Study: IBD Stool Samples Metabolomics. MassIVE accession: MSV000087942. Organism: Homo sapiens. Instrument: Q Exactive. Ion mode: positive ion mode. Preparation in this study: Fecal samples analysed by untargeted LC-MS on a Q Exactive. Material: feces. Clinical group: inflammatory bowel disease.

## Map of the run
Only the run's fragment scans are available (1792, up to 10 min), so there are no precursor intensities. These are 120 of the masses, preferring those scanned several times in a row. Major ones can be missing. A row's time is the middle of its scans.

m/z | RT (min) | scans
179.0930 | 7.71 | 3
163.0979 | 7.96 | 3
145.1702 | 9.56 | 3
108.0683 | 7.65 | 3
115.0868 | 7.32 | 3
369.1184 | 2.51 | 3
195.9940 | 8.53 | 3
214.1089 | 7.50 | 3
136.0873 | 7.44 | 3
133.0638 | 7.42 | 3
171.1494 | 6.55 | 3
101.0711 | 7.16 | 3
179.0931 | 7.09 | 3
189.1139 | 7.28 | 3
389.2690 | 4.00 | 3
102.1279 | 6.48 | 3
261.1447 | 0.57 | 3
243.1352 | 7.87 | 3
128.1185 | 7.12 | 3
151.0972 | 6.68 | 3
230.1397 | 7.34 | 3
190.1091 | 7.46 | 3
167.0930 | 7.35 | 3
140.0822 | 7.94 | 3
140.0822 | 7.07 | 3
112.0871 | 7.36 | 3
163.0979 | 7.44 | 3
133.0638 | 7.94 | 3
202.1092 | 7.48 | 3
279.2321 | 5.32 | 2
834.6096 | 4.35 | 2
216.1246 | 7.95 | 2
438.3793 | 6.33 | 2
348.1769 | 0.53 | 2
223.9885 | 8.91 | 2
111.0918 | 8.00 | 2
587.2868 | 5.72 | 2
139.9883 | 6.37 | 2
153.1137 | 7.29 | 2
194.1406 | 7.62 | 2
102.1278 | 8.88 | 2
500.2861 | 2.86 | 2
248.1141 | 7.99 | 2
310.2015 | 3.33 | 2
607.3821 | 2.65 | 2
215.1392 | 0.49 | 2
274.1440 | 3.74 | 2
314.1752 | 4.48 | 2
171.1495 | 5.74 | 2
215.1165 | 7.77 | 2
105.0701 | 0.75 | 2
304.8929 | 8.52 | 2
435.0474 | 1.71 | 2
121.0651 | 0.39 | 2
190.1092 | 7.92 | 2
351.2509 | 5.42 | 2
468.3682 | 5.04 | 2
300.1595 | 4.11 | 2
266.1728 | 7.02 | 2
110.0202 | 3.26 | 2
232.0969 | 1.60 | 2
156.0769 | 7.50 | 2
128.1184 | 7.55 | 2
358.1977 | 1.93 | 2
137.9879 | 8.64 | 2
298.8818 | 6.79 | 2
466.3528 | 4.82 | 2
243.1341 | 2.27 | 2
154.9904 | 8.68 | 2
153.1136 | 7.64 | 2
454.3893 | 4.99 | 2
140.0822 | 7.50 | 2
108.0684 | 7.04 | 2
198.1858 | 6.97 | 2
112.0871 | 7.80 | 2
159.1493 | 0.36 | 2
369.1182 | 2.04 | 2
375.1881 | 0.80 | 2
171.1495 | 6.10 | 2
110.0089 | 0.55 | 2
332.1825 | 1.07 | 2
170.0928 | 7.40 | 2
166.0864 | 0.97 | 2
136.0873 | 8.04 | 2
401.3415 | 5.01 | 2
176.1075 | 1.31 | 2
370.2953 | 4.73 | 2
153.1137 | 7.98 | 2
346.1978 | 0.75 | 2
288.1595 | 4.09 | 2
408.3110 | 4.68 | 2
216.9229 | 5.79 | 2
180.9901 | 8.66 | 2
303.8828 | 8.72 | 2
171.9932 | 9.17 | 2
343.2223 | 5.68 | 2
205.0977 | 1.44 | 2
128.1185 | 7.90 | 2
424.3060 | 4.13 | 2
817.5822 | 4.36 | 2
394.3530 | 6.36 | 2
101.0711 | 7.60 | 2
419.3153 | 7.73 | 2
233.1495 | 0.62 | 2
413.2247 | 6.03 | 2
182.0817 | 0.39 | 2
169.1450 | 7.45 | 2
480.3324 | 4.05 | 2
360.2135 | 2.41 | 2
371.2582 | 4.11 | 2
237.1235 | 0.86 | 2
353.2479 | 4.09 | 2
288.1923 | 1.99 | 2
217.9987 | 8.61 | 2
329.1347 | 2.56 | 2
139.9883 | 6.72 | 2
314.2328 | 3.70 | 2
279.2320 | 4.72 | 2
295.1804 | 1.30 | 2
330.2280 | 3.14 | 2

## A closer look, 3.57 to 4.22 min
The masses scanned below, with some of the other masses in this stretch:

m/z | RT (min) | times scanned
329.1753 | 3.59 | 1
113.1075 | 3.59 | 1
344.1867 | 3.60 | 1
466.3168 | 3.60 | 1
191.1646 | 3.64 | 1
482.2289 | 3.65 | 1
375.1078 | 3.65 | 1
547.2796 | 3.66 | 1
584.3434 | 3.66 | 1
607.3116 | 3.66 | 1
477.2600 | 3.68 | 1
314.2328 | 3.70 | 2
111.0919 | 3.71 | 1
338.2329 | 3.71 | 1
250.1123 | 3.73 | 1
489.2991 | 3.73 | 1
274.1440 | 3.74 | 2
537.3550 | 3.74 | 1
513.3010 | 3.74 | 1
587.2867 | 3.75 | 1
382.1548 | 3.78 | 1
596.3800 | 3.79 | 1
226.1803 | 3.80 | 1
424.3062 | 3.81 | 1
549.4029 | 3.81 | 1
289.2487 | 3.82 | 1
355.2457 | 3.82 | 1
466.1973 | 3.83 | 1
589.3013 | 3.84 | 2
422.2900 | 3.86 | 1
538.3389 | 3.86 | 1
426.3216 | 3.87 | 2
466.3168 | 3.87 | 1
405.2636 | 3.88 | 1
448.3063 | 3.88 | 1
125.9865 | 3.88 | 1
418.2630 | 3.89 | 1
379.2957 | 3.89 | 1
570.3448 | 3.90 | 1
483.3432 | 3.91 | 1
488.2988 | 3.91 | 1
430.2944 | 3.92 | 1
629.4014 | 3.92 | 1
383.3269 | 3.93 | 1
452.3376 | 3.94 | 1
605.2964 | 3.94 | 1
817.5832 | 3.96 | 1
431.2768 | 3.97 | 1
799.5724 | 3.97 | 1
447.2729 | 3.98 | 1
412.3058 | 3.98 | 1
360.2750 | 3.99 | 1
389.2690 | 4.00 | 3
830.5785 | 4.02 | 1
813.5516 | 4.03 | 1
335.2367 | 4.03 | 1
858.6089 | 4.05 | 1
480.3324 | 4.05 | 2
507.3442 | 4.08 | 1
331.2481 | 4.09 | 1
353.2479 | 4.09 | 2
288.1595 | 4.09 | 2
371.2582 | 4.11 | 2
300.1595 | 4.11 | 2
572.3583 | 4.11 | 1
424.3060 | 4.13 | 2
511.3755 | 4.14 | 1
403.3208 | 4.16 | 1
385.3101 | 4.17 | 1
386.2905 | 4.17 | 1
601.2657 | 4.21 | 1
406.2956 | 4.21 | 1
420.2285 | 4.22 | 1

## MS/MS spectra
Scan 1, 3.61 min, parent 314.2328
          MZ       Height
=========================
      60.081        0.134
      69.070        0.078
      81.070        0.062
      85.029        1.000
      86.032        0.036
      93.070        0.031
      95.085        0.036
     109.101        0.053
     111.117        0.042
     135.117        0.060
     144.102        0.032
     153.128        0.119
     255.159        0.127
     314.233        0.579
acylcarnitine; CAR 10:1; C17H31NO4; [M+H]+. Double-bond position and branching are not determined.
Annotated peaks: 314.233: precursor | 255.159: C14H23O4+ loss of C3H9N | 153.128: C10H17O+ loss of C7H15NO3 | 135.117: C10H15+ loss of C7H17NO4 | 111.117: C8H15+ | 109.101: C8H13+ | 85.029: C4H5O2+ | 81.070: C6H9+ | 69.070: C5H9+ | 60.081: C3H10N+

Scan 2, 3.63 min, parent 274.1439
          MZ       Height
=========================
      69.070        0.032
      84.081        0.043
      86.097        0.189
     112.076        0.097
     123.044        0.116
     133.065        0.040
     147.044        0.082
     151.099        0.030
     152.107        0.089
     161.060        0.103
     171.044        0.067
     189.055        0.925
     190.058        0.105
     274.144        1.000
Composition C16H20NO3+; not identified further. Confidence 1.00. Likely class: Piperidines.
Annotated peaks: 274.144: precursor | 189.055: C11H9O3+ loss of C5H11N | 171.044: C11H7O2+ loss of C5H13NO | 161.060: C10H9O2+ loss of C6H11NO | 152.107: C9H14NO+ loss of C7H6O2 | 147.044: C9H7O2+ loss of C7H13NO | 133.065: C9H9O+ loss of C7H11NO2 | 123.044: C7H7O2+ loss of C9H13NO | 112.076: C6H10NO+ loss of C10H10O2 | 86.097: C5H12N+ loss of C11H8O3 | 84.081: C5H10N+ loss of C11H10O3

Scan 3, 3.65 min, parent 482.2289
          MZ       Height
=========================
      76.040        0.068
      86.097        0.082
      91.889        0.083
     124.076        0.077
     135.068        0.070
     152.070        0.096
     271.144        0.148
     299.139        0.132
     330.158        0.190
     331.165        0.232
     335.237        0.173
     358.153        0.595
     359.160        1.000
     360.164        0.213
Best ion formula, uncertain: C26H32N3O6+. Confidence 0.84. Likely class: Tetrapyrroles and derivatives. May be an in-source fragment.
Annotated peaks: 359.160: C19H23N2O5+ loss of C7H9NO | 358.153: C19H22N2O5+• | 335.237: C24H31O+ loss of C2HN3O5 | 331.165: C18H23N2O4+ loss of C8H9NO2 | 330.158: C18H22N2O4+• | 299.139: C17H19N2O3+ loss of C9H13NO3 | 271.144: C16H19N2O2+ | 152.070: C8H10NO2+ | 124.076: C7H10NO+ | 86.097: C5H12N+ | 76.040: C2H6NO2+

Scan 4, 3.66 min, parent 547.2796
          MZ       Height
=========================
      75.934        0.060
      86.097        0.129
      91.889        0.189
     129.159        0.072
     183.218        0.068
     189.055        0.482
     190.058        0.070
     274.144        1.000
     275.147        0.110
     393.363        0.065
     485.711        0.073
Composition C32H39N2O6+; not identified further. Confidence 0.90.
Annotated peaks: 274.144: C16H20NO3+ | 189.055: C11H9O3+ | 86.097: C5H12N+

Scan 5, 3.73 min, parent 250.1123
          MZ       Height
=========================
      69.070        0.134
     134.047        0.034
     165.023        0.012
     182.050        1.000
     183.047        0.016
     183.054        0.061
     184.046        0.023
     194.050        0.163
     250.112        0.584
Composition C11H16N5S+; not identified further. Confidence 1.00.
Annotated peaks: 250.112: precursor | 194.050: C7H8N5S+ loss of C4H8 | 182.050: C6H8N5S+ loss of C5H8 | 69.070: C5H9+ loss of C6H7N5S

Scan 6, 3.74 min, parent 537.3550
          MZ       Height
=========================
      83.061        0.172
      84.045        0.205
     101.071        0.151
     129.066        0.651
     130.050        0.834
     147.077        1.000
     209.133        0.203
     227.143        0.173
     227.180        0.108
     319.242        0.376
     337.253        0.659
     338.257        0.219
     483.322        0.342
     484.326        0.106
[M+H]+ of Gln-CA (C29H48N2O7); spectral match. CC(CCC(=O)NC(CCC(N)=O)C(=O)O)C1CCC2C3C(O)CC4CC(O)CCC4(C)C3CC(O)C12C The spectrum does not separate it from Gln-aMCA (CC(CCC(=O)NC(CCC(N)=O)C(=O)O)C1CCC2C3C(O)C(O)C4CC(O)CCC4(C)C3CCC12C).
Annotated peaks: 483.322: C29H43N2O4+ loss of 3 H2O | 227.180: C17H23+ | 227.143: C16H19O+ | 209.133: C16H17+ | 147.077: C5H11N2O3+ | 130.050: C5H8NO3+ | 129.066: C5H9N2O2+ | 101.071: C4H9N2O+ | 84.045: C4H6NO+ | 83.061: C4H7N2+

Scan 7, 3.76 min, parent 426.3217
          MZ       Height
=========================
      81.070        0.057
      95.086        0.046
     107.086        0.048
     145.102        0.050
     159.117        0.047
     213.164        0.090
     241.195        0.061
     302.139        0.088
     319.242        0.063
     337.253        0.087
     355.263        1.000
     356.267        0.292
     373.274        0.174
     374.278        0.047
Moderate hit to cholic acid, C1CC(O)CC2CC(O)C3C(CC(O)C4(C)C(C(C)CCC(=O)O)CCC34)C12C; C24H40O5 as [M+NH4]+. The formula is firmer than the structure. Class: Lipids and lipid-like molecules > Steroids and steroid derivatives.
Annotated peaks: 373.274: C24H37O3+ loss of 2 H2O + NH3 | 355.263: C24H35O2+ | 337.253: C24H33O+ | 213.164: C16H21+ | 159.117: C12H15+ | 145.102: C11H13+ | 107.086: C8H11+ | 95.086: C7H11+ | 81.070: C6H9+

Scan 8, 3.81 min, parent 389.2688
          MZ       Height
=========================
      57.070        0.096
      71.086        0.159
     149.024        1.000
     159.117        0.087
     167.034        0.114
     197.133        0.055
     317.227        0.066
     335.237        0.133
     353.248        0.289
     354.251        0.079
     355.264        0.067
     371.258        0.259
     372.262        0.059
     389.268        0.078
Composition C24H37O4+; not identified further. Confidence 1.00. Likely class: Steroids and steroid derivatives.
Annotated peaks: 389.268: precursor | 371.258: C24H35O3+ loss of H2O | 353.248: C24H33O2+ loss of 2 H2O | 335.237: C24H31O+ loss of 3 H2O | 317.227: C24H29+ | 197.133: C15H17+ loss of C9H20O4 | 167.034: C8H7O4+ | 159.117: C12H15+ | 149.024: C8H5O3+ | 71.086: C5H11+ | 57.070: C4H9+

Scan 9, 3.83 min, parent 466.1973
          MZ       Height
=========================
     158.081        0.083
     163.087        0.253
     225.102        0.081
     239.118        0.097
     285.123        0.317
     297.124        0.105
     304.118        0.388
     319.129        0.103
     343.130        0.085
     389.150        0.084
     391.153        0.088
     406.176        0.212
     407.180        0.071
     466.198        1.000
C25H28N3O6+; most likely C25H27N3O6 as [M+H]+. No structure assigned. Confidence 0.95. Likely class: Tetrapyrroles and derivatives.
Annotated peaks: 466.198: precursor | 406.176: C23H24N3O4+ loss of C2H4O2 | 391.153: C22H21N3O4+• | 389.150: C23H21N2O4+ loss of C2H7NO2 | 343.130: C18H19N2O5+ loss of C7H9NO | 319.129: C16H19N2O5+ loss of C9H9NO | 304.118: C16H18NO5+ loss of C9H10N2O | 297.124: C17H17N2O3+ loss of C8H11NO3 | 285.123: C16H17N2O3+ loss of C9H11NO3 | 239.118: C15H15N2O+ | 225.102: C14H13N2O+ | 163.087: C9H11N2O+ | 158.081: C7H12NO3+
Chance of each structure for C25H27N3O6 [M+H]+: 0.29 Uroerythrin, C=CC1=C(C)C(=O)N=C1C=c1[nH]c(=Cc2[nH]c(O)c(C)c2CCC(=O)O)c(CCC(=O)O)c1C | 0.25 C=CC1=C(C)C(=Cc2[nH]c(C=C3NC(=O)C(C)=C3CCC(=O)O)c(CCC(=O)O)c2C)NC1=O | 0.46 something else

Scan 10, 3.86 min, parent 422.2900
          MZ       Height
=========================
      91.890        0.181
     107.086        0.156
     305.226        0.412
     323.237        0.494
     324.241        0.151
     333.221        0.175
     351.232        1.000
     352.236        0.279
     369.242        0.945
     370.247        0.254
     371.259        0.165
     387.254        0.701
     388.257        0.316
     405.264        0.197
Tentatively 3a-7,12-diketo-cholanic-acid, CC(CCC(=O)O)C1CCC2C3C(=O)CC4CC(O)CCC4(C)C3CC(=O)C12C or a related isomer (C24H36O5, [M+NH4]+). Confidence 0.63. Likely class: Steroids and steroid derivatives.
Annotated peaks: 405.264: C24H37O5+ loss of NH3 | 387.254: C24H35O4+ loss of H2O + NH3 | 369.242: C24H33O3+ loss of 2 H2O + NH3 | 351.232: C24H31O2+ | 333.221: C24H29O+ | 323.237: C23H31O+ | 305.226: C23H29+ | 107.086: C8H11+
Chance of each structure for C24H36O5 [M+NH4]+: 0.33 3a-7,12-diketo-cholanic-acid, CC(CCC(=O)O)C1CCC2C3C(=O)CC4CC(O)CCC4(C)C3CC(=O)C12C | 0.05 3alpha-Hydroxy-1,7-dioxo-5beta-cholan-24-oic Acid, CC(CCC(=O)O)C1CCC2C3C(=O)CC4CC(O)CC(=O)C4(C)C3CCC12C | 0.03 CC(CCC(=O)O)C1CCC2C3CC(=O)C4CC(=O)CCC4(C)C3CC(O)C12C | 0.59 something else

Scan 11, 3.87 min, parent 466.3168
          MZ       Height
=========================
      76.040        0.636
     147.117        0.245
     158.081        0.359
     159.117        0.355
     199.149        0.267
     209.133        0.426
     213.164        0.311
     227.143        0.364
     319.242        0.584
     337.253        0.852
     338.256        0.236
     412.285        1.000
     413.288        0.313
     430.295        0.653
Putatively glycocholic acid (C26H43NO6, [M+H]+): C(=O)(O)CN=C(O)CCC(C)C1CCC2C3C(O)CC4CC(O)CCC4(C)C3CC(O)C12C. Compound class: Lipids and lipid-like molecules / Steroids and steroid derivatives.
Annotated peaks: 430.295: C26H40NO4+ loss of 2 H2O | 412.285: C26H38NO3+ loss of 3 H2O | 337.253: C24H33O+ | 319.242: C24H31+ | 227.143: C16H19O+ | 213.164: C16H21+ | 209.133: C16H17+ | 199.149: C15H19+ | 159.117: C12H15+ | 158.081: C7H12NO3+ (piece *C(C)CCC(O)=NCC(=O)O) | 147.117: C11H15+ | 76.040: C2H6NO2+

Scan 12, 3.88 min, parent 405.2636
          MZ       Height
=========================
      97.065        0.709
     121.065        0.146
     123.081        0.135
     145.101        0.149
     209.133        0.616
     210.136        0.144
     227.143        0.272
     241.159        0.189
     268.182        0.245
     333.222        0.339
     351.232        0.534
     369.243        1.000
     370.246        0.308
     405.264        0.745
Elutes with scan 10, and together they fit one molecule, C24H36O5, as [M+NH4]+ there and [M+H]+ here. The ion is then C24H37O5+.
Annotated peaks: 405.264: precursor | 369.243: C24H33O3+ loss of 2 H2O | 351.232: C24H31O2+ loss of 3 H2O | 333.222: C24H29O+ | 268.182: C19H24O+• | 241.159: C17H21O+ loss of C7H16O4 | 227.143: C16H19O+ loss of C8H18O4 | 209.133: C16H17+ | 145.101: C11H13+ | 123.081: C8H11O+ | 121.065: C8H9O+ | 97.065: C6H9O+

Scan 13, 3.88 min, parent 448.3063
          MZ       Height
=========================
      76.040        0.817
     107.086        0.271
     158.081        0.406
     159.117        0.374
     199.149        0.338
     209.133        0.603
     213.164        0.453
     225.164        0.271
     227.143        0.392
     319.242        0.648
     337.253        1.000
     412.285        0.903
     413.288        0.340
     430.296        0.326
Appears at about the same time as scan 11, and the two masses fit one molecule, C26H43NO6, as [M+H]+ there and [M+H-H2O]+ here. glycocholic acid, C26H43NO6, [M+H-H2O]+, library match (level 2). SMILES CC(CCC(O)=NCC(=O)O)C1CCC2C3C(O)CC4CC(O)CCC4(C)C3CC(O)C12C. Belongs to Steroids and steroid derivatives.
Annotated peaks: 430.296: C26H40NO4+ loss of H2O | 412.285: C26H38NO3+ loss of 2 H2O | 337.253: C24H33O+ | 319.242: C24H31+ | 227.143: C16H19O+ | 225.164: C17H21+ | 213.164: C16H21+ | 209.133: C16H17+ | 199.149: C15H19+ | 159.117: C12H15+ | 158.081: C7H12NO3+ (piece *C(C)CCC(O)=NCC(=O)O) | 107.086: C8H11+ | 76.040: C2H6NO2+

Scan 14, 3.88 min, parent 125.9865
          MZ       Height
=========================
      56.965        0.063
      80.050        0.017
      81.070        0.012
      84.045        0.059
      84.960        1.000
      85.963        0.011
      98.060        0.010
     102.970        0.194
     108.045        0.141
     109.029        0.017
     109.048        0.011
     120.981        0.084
Likely calcium adduct ion: CaC3H4NO2+. Confidence 0.65.

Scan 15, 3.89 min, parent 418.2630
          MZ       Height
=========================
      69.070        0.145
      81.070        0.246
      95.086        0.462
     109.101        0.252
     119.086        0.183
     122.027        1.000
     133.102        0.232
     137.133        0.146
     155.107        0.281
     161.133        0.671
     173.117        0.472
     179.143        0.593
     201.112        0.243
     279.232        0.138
C21H40NO5S+; most likely C21H39NO5S as [M+H]+. No structure assigned. Confidence 0.90. Likely class: Fatty Acyls.
Annotated peaks: 279.232: C18H31O2+ loss of C3H9NO3S | 201.112: C10H17O4+ | 179.143: C12H19O+ | 173.117: C9H17O3+ | 161.133: C12H17+ | 155.107: C9H15O2+ | 137.133: C10H17+ | 133.102: C10H13+ | 122.027: C3H8NO2S+ | 119.086: C9H11+ | 109.101: C8H13+ | 95.086: C7H11+ | 81.070: C6H9+ | 69.070: C5H9+

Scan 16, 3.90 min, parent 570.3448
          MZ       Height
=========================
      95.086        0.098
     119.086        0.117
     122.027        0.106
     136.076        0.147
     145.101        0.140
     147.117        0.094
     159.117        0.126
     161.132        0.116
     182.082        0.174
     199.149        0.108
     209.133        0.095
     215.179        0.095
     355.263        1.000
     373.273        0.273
Best ion formula, uncertain: C33H48NO7+. This scan alone may not settle the call. Confidence 0.69.
Annotated peaks: 355.263: C24H35O2+ | 215.179: C16H23+ | 209.133: C16H17+ | 199.149: C15H19+ | 182.082: C9H12NO3+ | 161.132: C12H17+ | 159.117: C12H15+ | 147.117: C11H15+ | 145.101: C11H13+ | 136.076: C8H10NO+ | 119.086: C9H11+ | 95.086: C7H11+

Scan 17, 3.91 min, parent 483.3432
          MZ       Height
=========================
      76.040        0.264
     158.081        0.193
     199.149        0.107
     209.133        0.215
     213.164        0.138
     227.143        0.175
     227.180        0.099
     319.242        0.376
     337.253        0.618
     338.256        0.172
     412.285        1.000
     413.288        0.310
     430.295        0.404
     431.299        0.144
Appears at about the same time as scan 11, and together they fit one molecule, C26H43NO6, as [M+H]+ there and [M+NH4]+ here. glycocholic acid, C26H43NO6, [M+NH4]+, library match (level 2). SMILES CC(CCC(O)=NCC(=O)O)C1CCC2C3C(O)CC4CC(O)CCC4(C)C3CC(O)C12C No standard was run, so an isomer is possible. (Steroids and steroid derivatives).
Annotated peaks: 430.295: C26H40NO4+ loss of 2 H2O + NH3 | 412.285: C26H38NO3+ | 337.253: C24H33O+ | 319.242: C24H31+ | 227.180: C17H23+ | 227.143: C16H19O+ | 213.164: C16H21+ | 209.133: C16H17+ | 199.149: C15H19+ | 158.081: C7H12NO3+ (piece *C(C)CCC(O)=NCC(=O)O) | 76.040: C2H6NO2+

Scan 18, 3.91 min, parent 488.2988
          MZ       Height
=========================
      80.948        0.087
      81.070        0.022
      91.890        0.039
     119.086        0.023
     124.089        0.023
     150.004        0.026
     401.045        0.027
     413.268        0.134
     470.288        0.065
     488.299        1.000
Elutes with scan 11, and together they fit one molecule, C26H43NO6, as [M+H]+ there and [M+Na]+ here. Tentatively glycocholic acid, CC(CCC(=O)NCC(=O)O)C1CCC2C3C(O)CC4CC(O)CCC4(C)C3CC(O)C12C or a related isomer (C26H43NO6, [M+Na]+). Confidence 0.66. Likely class: Steroids and steroid derivatives.
Annotated peaks: 488.299: precursor | 470.288: C26H41NNaO5+ loss of H2O | 413.268: C24H38NaO4+ loss of C2H5NO2 | 150.004: C3H4NO6+ | 119.086: C9H11+ | 81.070: C6H9+
Chance of each structure for C26H43NO6 [M+Na]+: 0.33 glycocholic acid, CC(CCC(=O)NCC(=O)O)C1CCC2C3C(O)CC4CC(O)CCC4(C)C3CC(O)C12C | 0.11 CC(CCC(=O)NCC(=O)O)C1CCC2C3CC(O)C4CC(O)CCC4(C)C3CC(O)C12C | 0.07 CC(CCC(=O)O)C1CCC2C3C(O)CC4CC(OC(=O)CN)CCC4(C)C3CC(O)C12C | 0.06 CC(CCC(=O)NCC(=O)O)C1CCC2C3(O)CCC4CC(O)CCC4(C)C3CC(O)C12C | 0.43 something else

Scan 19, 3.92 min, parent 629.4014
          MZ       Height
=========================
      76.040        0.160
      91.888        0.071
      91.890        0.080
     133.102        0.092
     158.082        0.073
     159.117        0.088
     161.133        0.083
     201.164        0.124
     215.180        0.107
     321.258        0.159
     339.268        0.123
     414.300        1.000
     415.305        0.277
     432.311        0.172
C32H57N2O10+; most likely C32H53NO10 as [M+NH4]+. No structure assigned.

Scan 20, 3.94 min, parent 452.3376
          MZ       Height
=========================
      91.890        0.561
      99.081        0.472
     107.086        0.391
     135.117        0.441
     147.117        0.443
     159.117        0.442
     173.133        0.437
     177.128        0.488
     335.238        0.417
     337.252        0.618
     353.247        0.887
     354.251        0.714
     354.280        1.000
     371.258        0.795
Best ion formula, uncertain: C26H46NO5+. Confidence 0.61.
Annotated peaks: 371.258: C24H35O3+ | 354.280: C24H36NO+ | 353.247: C24H33O2+ | 337.252: C24H33O+ | 335.238: C24H31O+ | 177.128: C12H17O+ | 173.133: C13H17+ | 159.117: C12H15+ | 147.117: C11H15+ | 135.117: C10H15+ | 107.086: C8H11+ | 99.081: C6H11O+
Chance of each structure for C26H42O5 [M+NH4]+: 0.12 CCOC(=O)CCC(C)C1CCC2C3C(=O)CC4CC(O)CCC4(C)C3CC(O)C12C | 0.88 something else

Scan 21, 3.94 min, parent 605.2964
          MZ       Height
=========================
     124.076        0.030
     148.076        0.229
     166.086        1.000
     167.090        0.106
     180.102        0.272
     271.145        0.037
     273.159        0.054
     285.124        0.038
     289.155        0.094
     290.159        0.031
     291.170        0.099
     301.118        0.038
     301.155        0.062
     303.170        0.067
Composition C33H41N4O7+; not identified further. Confidence 0.93. Likely class: Tetrapyrroles and derivatives.
Annotated peaks: 303.170: C17H23N2O3+ | 301.155: C17H21N2O3+ | 291.170: C16H23N2O3+ | 289.155: C16H21N2O3+ | 273.159: C16H21N2O2+ | 180.102: C10H14NO2+ | 166.086: C9H12NO2+ | 148.076: C9H10NO+

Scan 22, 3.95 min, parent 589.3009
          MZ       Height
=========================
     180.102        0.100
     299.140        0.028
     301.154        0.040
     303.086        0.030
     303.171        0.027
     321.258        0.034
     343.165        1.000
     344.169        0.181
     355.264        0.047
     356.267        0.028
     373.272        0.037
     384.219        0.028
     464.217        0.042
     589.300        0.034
C33H41N4O6+; most likely C33H40N4O6 as [M+H]+. No structure assigned. Confidence 0.94. Likely class: Tetrapyrroles and derivatives.
Annotated peaks: 589.300: precursor | 464.217: C26H30N3O5+ loss of C7H11NO | 355.264: C24H35O2+ | 343.165: C19H23N2O4+ | 180.102: C10H14NO2+
Chance of each structure for C33H40N4O6 [M+H]+: 0.42 C=CC1=C(C)C(CC2=NC(=Cc3[nH]c(CC4NC(=O)C(C)=C4CC)c(C)c3CCC(=O)O)C(CCC(=O)O)=C2C)NC1=O | 0.58 something else

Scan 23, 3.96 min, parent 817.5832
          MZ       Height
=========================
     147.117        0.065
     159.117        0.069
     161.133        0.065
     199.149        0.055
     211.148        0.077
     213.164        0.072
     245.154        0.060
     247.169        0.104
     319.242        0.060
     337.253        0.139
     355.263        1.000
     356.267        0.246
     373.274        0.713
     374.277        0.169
Composition C48H81O10+; not identified further. Confidence 1.00. Likely class: Steroids and steroid derivatives.
Annotated peaks: 373.274: C24H37O3+ | 355.263: C24H35O2+ | 337.253: C24H33O+ | 319.242: C24H31+ | 247.169: C16H23O2+ | 245.154: C16H21O2+ | 213.164: C16H21+ | 211.148: C16H19+ | 199.149: C15H19+ | 161.133: C12H17+ | 159.117: C12H15+ | 147.117: C11H15+

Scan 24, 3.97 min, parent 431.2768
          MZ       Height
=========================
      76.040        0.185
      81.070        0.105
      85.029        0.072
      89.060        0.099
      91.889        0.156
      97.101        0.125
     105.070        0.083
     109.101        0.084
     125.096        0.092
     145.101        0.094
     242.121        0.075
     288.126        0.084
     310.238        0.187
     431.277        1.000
Composition C24H40NaO5+; not identified further. Confidence 0.94. Likely class: Steroids and steroid derivatives. This ion alone may not settle the call.
Annotated peaks: 431.277: precursor | 145.101: C11H13+ | 125.096: C8H13O+ | 109.101: C8H13+ | 105.070: C8H9+ | 97.101: C7H13+ | 85.029: C4H5O2+ | 81.070: C6H9+

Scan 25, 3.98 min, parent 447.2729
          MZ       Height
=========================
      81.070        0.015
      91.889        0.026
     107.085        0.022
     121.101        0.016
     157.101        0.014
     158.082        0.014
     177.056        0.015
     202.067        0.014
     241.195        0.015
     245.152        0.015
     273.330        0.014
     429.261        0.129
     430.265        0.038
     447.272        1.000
Best ion formula, uncertain: C24H40NaO6+. This scan alone may not settle the call. Confidence 0.80.
Annotated peaks: 447.272: precursor | 429.261: C24H38NaO5+ loss of H2O | 245.152: C14H22NaO2+ | 241.195: C18H25+ | 177.056: C10H9O3+ | 157.101: C12H13+ | 121.101: C9H13+ | 107.085: C8H11+ | 81.070: C6H9+

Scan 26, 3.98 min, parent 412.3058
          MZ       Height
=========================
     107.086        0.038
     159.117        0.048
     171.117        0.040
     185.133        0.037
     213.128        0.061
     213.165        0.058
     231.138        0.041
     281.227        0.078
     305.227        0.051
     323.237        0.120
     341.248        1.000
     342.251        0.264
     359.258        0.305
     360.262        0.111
Tentatively Norcholic acid, CC(CC(=O)O)C1CCC2C3C(O)CC4CC(O)CCC4(C)C3CC(O)C12C (C23H38O5, [M+NH4]+). Confidence 0.53. Likely class: Steroids and steroid derivatives.
Annotated peaks: 359.258: C23H35O3+ loss of 2 H2O + NH3 | 341.248: C23H33O2+ | 323.237: C23H31O+ | 281.227: C21H29+ | 213.165: C16H21+ | 213.128: C15H17O+ | 171.117: C13H15+ | 159.117: C12H15+
Chance of each structure for C23H38O5 [M+NH4]+: 0.53 Norcholic acid, CC(CC(=O)O)C1CCC2C3C(O)CC4CC(O)CCC4(C)C3CC(O)C12C | 0.08 CC(CCC(=O)O)C1CCC2C1C(O)CC1C2C(O)CC2CC(O)CCC21C | 0.05 CC(CCC(=O)O)C1CCC2C3C(O)CC4CC(O)CCC4C3CC(O)C12C | 0.04 Noravicholic acid, CC(CC(=O)O)C1C(O)CC2C3C(O)CC4CC(O)CCC4(C)C3CCC21C | 0.04 CC(CCC(=O)O)C1C(O)CC2C1CCC1C2C(O)CC2CC(O)CCC21C | 0.26 something else

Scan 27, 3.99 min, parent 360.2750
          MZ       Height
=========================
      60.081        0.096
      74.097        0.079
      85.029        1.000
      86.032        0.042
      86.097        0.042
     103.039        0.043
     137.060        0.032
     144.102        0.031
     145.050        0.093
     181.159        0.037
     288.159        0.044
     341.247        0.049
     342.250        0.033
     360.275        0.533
acylcarnitine; CAR 12:0;O; C19H37NO5; [M+H]+. The places of the oxygens and of any double bond are not determined.
Annotated peaks: 360.275: precursor | 145.050: C6H9O4+ | 103.039: C4H7O3+ | 86.097: C5H12N+ | 85.029: C4H5O2+ | 74.097: C4H12N+ | 60.081: C3H10N+

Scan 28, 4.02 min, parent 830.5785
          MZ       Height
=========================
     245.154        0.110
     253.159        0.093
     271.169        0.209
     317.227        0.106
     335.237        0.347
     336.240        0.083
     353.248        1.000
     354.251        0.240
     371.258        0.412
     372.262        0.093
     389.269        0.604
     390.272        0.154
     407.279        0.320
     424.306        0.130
Tentatively 3-alpha-7-beta-12-keto, CC(CCC(=O)O)C1CCC2C3C(O)CC4CC(O)CCC4(C)C3CC(=O)C12C (C24H38O5, [2M+NH4]+). Confidence 0.56. Likely class: Steroids and steroid derivatives. This ion alone may not settle the call.
Annotated peaks: 424.306: C24H42NO5+ | 407.279: C24H39O5+ | 389.269: C24H37O4+ | 371.258: C24H35O3+ | 353.248: C24H33O2+ | 335.237: C24H31O+ | 317.227: C24H29+ | 271.169: C18H23O2+ | 253.159: C18H21O+ | 245.154: C16H21O2+

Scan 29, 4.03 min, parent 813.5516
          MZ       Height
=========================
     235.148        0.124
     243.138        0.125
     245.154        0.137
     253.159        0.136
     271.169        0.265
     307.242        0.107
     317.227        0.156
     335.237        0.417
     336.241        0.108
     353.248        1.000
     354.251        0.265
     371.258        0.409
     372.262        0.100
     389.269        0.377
Appears at about the same time as scan 28, and the two masses fit one molecule, C24H38O5, as [2M+NH4]+ there and [2M+H]+ here. The ion is then C48H77O10+.
Annotated peaks: 389.269: C24H37O4+ | 371.258: C24H35O3+ | 353.248: C24H33O2+ | 335.237: C24H31O+ | 317.227: C24H29+ | 307.242: C23H31+ | 271.169: C18H23O2+ | 253.159: C18H21O+ | 245.154: C16H21O2+ | 243.138: C16H19O2+ | 235.148: C18H19+

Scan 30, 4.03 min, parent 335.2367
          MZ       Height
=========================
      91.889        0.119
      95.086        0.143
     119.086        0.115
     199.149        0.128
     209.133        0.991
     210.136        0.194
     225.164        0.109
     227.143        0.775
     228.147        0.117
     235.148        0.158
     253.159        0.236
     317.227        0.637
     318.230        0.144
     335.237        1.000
Best ion formula, uncertain: C24H31O+. May be an in-source fragment. Confidence 0.85.
Annotated peaks: 335.237: precursor | 317.227: C24H29+ loss of H2O | 253.159: C18H21O+ loss of C6H10 | 235.148: C18H19+ loss of C6H12O | 227.143: C16H19O+ loss of C8H12 | 225.164: C17H21+ loss of C7H10O | 209.133: C16H17+ loss of C8H14O | 199.149: C15H19+ loss of C9H12O | 119.086: C9H11+ | 95.086: C7H11+

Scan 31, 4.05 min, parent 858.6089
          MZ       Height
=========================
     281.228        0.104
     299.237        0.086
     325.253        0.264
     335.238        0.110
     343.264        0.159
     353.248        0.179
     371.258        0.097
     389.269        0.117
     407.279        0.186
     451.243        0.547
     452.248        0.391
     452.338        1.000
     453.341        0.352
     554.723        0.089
Best ion formula, uncertain: C50H84NO10+. This ion alone may not settle the call. Confidence 0.52.
Annotated peaks: 452.338: C26H46NO5+ | 452.248: C20H38NO10+ | 451.243: C35H31+ | 407.279: C24H39O5+ | 389.269: C24H37O4+ | 371.258: C24H35O3+ | 353.248: C24H33O2+ | 343.264: C23H35O2+ | 335.238: C24H31O+ | 325.253: C23H33O+ | 299.237: C21H31O+ | 281.228: C21H29+

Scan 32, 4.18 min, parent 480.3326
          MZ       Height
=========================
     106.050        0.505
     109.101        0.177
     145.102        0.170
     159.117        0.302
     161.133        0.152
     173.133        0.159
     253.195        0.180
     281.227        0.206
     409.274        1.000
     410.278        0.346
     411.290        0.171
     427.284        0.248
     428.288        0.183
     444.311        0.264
Composition C27H46NO6+; not identified further. Confidence 0.92. Likely class: Steroids and steroid derivatives.
Annotated peaks: 444.311: C27H42NO4+ loss of 2 H2O | 427.284: C27H39O4+ loss of 2 H2O + NH3 | 409.274: C27H37O3+ | 253.195: C19H25+ | 173.133: C13H17+ | 161.133: C12H17+ | 159.117: C12H15+ | 145.102: C11H13+ | 109.101: C8H13+

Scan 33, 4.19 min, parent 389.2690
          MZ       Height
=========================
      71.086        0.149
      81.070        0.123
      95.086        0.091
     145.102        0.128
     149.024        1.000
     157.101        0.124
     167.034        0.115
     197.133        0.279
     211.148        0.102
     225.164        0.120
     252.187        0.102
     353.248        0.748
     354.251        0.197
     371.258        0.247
Appears at about the same time as scan 28, and together they fit one molecule, C24H38O5, as [2M+NH4]+ there and [M+H-H2O]+ here. So this ion is probably C24H37O4+.
Annotated peaks: 371.258: C24H35O3+ loss of H2O | 353.248: C24H33O2+ loss of 2 H2O | 252.187: C19H24+• | 225.164: C17H21+ loss of C7H16O4 | 211.148: C16H19+ loss of C8H18O4 | 197.133: C15H17+ loss of C9H20O4 | 167.034: C8H7O4+ | 157.101: C12H13+ | 149.024: C8H5O3+ | 145.102: C11H13+ | 95.086: C7H11+ | 81.070: C6H9+ | 71.086: C5H11+

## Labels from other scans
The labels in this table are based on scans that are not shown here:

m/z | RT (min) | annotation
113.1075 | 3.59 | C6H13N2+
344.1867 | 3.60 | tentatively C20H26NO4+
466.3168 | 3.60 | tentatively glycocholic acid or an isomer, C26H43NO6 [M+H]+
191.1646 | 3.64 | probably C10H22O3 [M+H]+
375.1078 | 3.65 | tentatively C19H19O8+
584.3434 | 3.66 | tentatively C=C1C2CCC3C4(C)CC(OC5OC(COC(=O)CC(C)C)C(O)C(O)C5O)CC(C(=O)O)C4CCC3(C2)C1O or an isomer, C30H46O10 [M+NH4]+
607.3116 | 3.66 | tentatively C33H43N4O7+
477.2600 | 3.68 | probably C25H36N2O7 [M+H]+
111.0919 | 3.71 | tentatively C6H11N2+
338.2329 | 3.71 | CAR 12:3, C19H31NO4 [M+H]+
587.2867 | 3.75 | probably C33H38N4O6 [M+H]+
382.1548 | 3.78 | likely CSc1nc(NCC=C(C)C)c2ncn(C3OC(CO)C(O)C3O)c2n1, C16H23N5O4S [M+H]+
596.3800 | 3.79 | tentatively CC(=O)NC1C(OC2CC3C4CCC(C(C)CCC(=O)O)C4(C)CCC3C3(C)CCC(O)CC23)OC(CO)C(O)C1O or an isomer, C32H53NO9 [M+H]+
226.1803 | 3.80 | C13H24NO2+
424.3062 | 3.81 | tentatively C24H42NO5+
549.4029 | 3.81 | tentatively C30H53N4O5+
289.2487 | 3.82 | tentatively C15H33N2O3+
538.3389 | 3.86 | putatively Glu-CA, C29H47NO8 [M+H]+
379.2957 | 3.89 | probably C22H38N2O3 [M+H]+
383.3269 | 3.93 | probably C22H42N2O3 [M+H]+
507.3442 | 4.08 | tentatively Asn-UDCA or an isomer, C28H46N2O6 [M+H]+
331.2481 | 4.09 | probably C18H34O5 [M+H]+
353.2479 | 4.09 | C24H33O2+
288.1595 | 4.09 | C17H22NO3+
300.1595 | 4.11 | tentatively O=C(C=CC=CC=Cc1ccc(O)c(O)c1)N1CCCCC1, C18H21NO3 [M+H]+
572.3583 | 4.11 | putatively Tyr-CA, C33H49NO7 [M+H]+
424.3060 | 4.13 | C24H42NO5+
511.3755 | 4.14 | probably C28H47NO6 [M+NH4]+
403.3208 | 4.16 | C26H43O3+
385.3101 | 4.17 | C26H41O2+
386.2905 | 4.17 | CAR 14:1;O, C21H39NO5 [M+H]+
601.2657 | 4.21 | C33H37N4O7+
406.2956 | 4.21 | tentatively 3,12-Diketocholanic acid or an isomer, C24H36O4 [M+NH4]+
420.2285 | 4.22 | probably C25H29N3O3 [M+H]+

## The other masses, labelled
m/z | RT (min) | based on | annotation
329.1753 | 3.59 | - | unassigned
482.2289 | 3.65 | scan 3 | tentatively C26H32N3O6+
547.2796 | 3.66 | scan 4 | C32H39N2O6+
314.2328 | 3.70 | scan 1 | CAR 10:1, C17H31NO4 [M+H]+
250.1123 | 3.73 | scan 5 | C11H16N5S+
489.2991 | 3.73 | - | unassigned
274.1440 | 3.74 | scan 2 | C16H20NO3+
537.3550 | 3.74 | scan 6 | putatively Gln-CA or an isomer, C29H48N2O7 [M+H]+
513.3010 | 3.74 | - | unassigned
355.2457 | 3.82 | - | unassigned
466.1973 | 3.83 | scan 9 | probably C25H27N3O6 [M+H]+
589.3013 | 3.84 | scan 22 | probably C33H40N4O6 [M+H]+
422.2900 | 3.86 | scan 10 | tentatively 3a-7,12-diketo-cholanic-acid or an isomer, C24H36O5 [M+NH4]+
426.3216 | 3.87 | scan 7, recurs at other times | tentatively cholic acid or an isomer, C24H40O5 [M+NH4]+ (perhaps background, or a peak's tail)
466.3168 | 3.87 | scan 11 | putatively glycocholic acid, C26H43NO6 [M+H]+
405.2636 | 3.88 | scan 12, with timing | probably [M+H]+ of the molecule that gives 422.2900 (tentatively 3a-7,12-diketo-cholanic-acid or an isomer)
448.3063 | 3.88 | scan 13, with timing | probably [M+H-H2O]+ of the molecule that gives 466.3168 (putatively glycocholic acid)
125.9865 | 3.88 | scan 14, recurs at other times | probably a calcium adduct ion (perhaps background, or a peak's tail)
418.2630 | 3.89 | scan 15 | probably C21H39NO5S [M+H]+
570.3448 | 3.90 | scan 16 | tentatively C33H48NO7+
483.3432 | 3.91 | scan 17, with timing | probably [M+NH4]+ of the molecule that gives 466.3168 (putatively glycocholic acid)
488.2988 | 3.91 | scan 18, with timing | probably [M+Na]+ of the molecule that gives 466.3168 (putatively glycocholic acid)
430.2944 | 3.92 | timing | probably [M+H-2H2O]+ of the molecule that gives 466.3168 (putatively glycocholic acid)
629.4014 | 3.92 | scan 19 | probably C32H53NO10 [M+NH4]+
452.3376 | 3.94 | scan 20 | tentatively C26H46NO5+
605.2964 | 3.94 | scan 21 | C33H41N4O7+
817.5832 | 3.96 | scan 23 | C48H81O10+
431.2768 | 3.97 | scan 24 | probably C24H40NaO5+
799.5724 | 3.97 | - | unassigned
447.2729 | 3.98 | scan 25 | tentatively C24H40NaO6+
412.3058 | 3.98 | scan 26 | tentatively Norcholic acid, C23H38O5 [M+NH4]+
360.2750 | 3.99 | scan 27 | CAR 12:0;O, C19H37NO5 [M+H]+
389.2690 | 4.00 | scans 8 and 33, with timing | probably [M+H-H2O]+ of the molecule that gives 830.5785 (tentatively 3-alpha-7-beta-12-keto)
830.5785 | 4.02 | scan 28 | tentatively 3-alpha-7-beta-12-keto, C24H38O5 [2M+NH4]+
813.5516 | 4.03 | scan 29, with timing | probably [2M+H]+ of the molecule that gives 830.5785 (tentatively 3-alpha-7-beta-12-keto)
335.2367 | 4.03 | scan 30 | tentatively C24H31O+
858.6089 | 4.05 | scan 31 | tentatively C50H84NO10+
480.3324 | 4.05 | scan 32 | C27H46NO6+
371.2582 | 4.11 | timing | probably [M+H-2H2O]+ of the molecule that gives 830.5785 (tentatively 3-alpha-7-beta-12-keto)

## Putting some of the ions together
- At 3.86 min, 2 masses probably come from one molecule, tentatively 3a-7,12-diketo-cholanic-acid or an isomer (C24H36O5): 422.2900 [M+NH4]+ and 405.2636 [M+H]+.
- At 3.87 min, 5 masses probably come from one molecule, putatively glycocholic acid (C26H43NO6): 466.3168 [M+H]+, 488.2988 [M+Na]+, 483.3432 [M+NH4]+, 448.3063 [M+H-H2O]+ and 430.2944 [M+H-2H2O]+.
- At 4.02 min, 4 masses probably come from one molecule, tentatively 3-alpha-7-beta-12-keto (C24H38O5): 830.5785 [2M+NH4]+, 389.2690 [M+H-H2O]+, 371.2582 [M+H-2H2O]+ and 813.5516 [2M+H]+.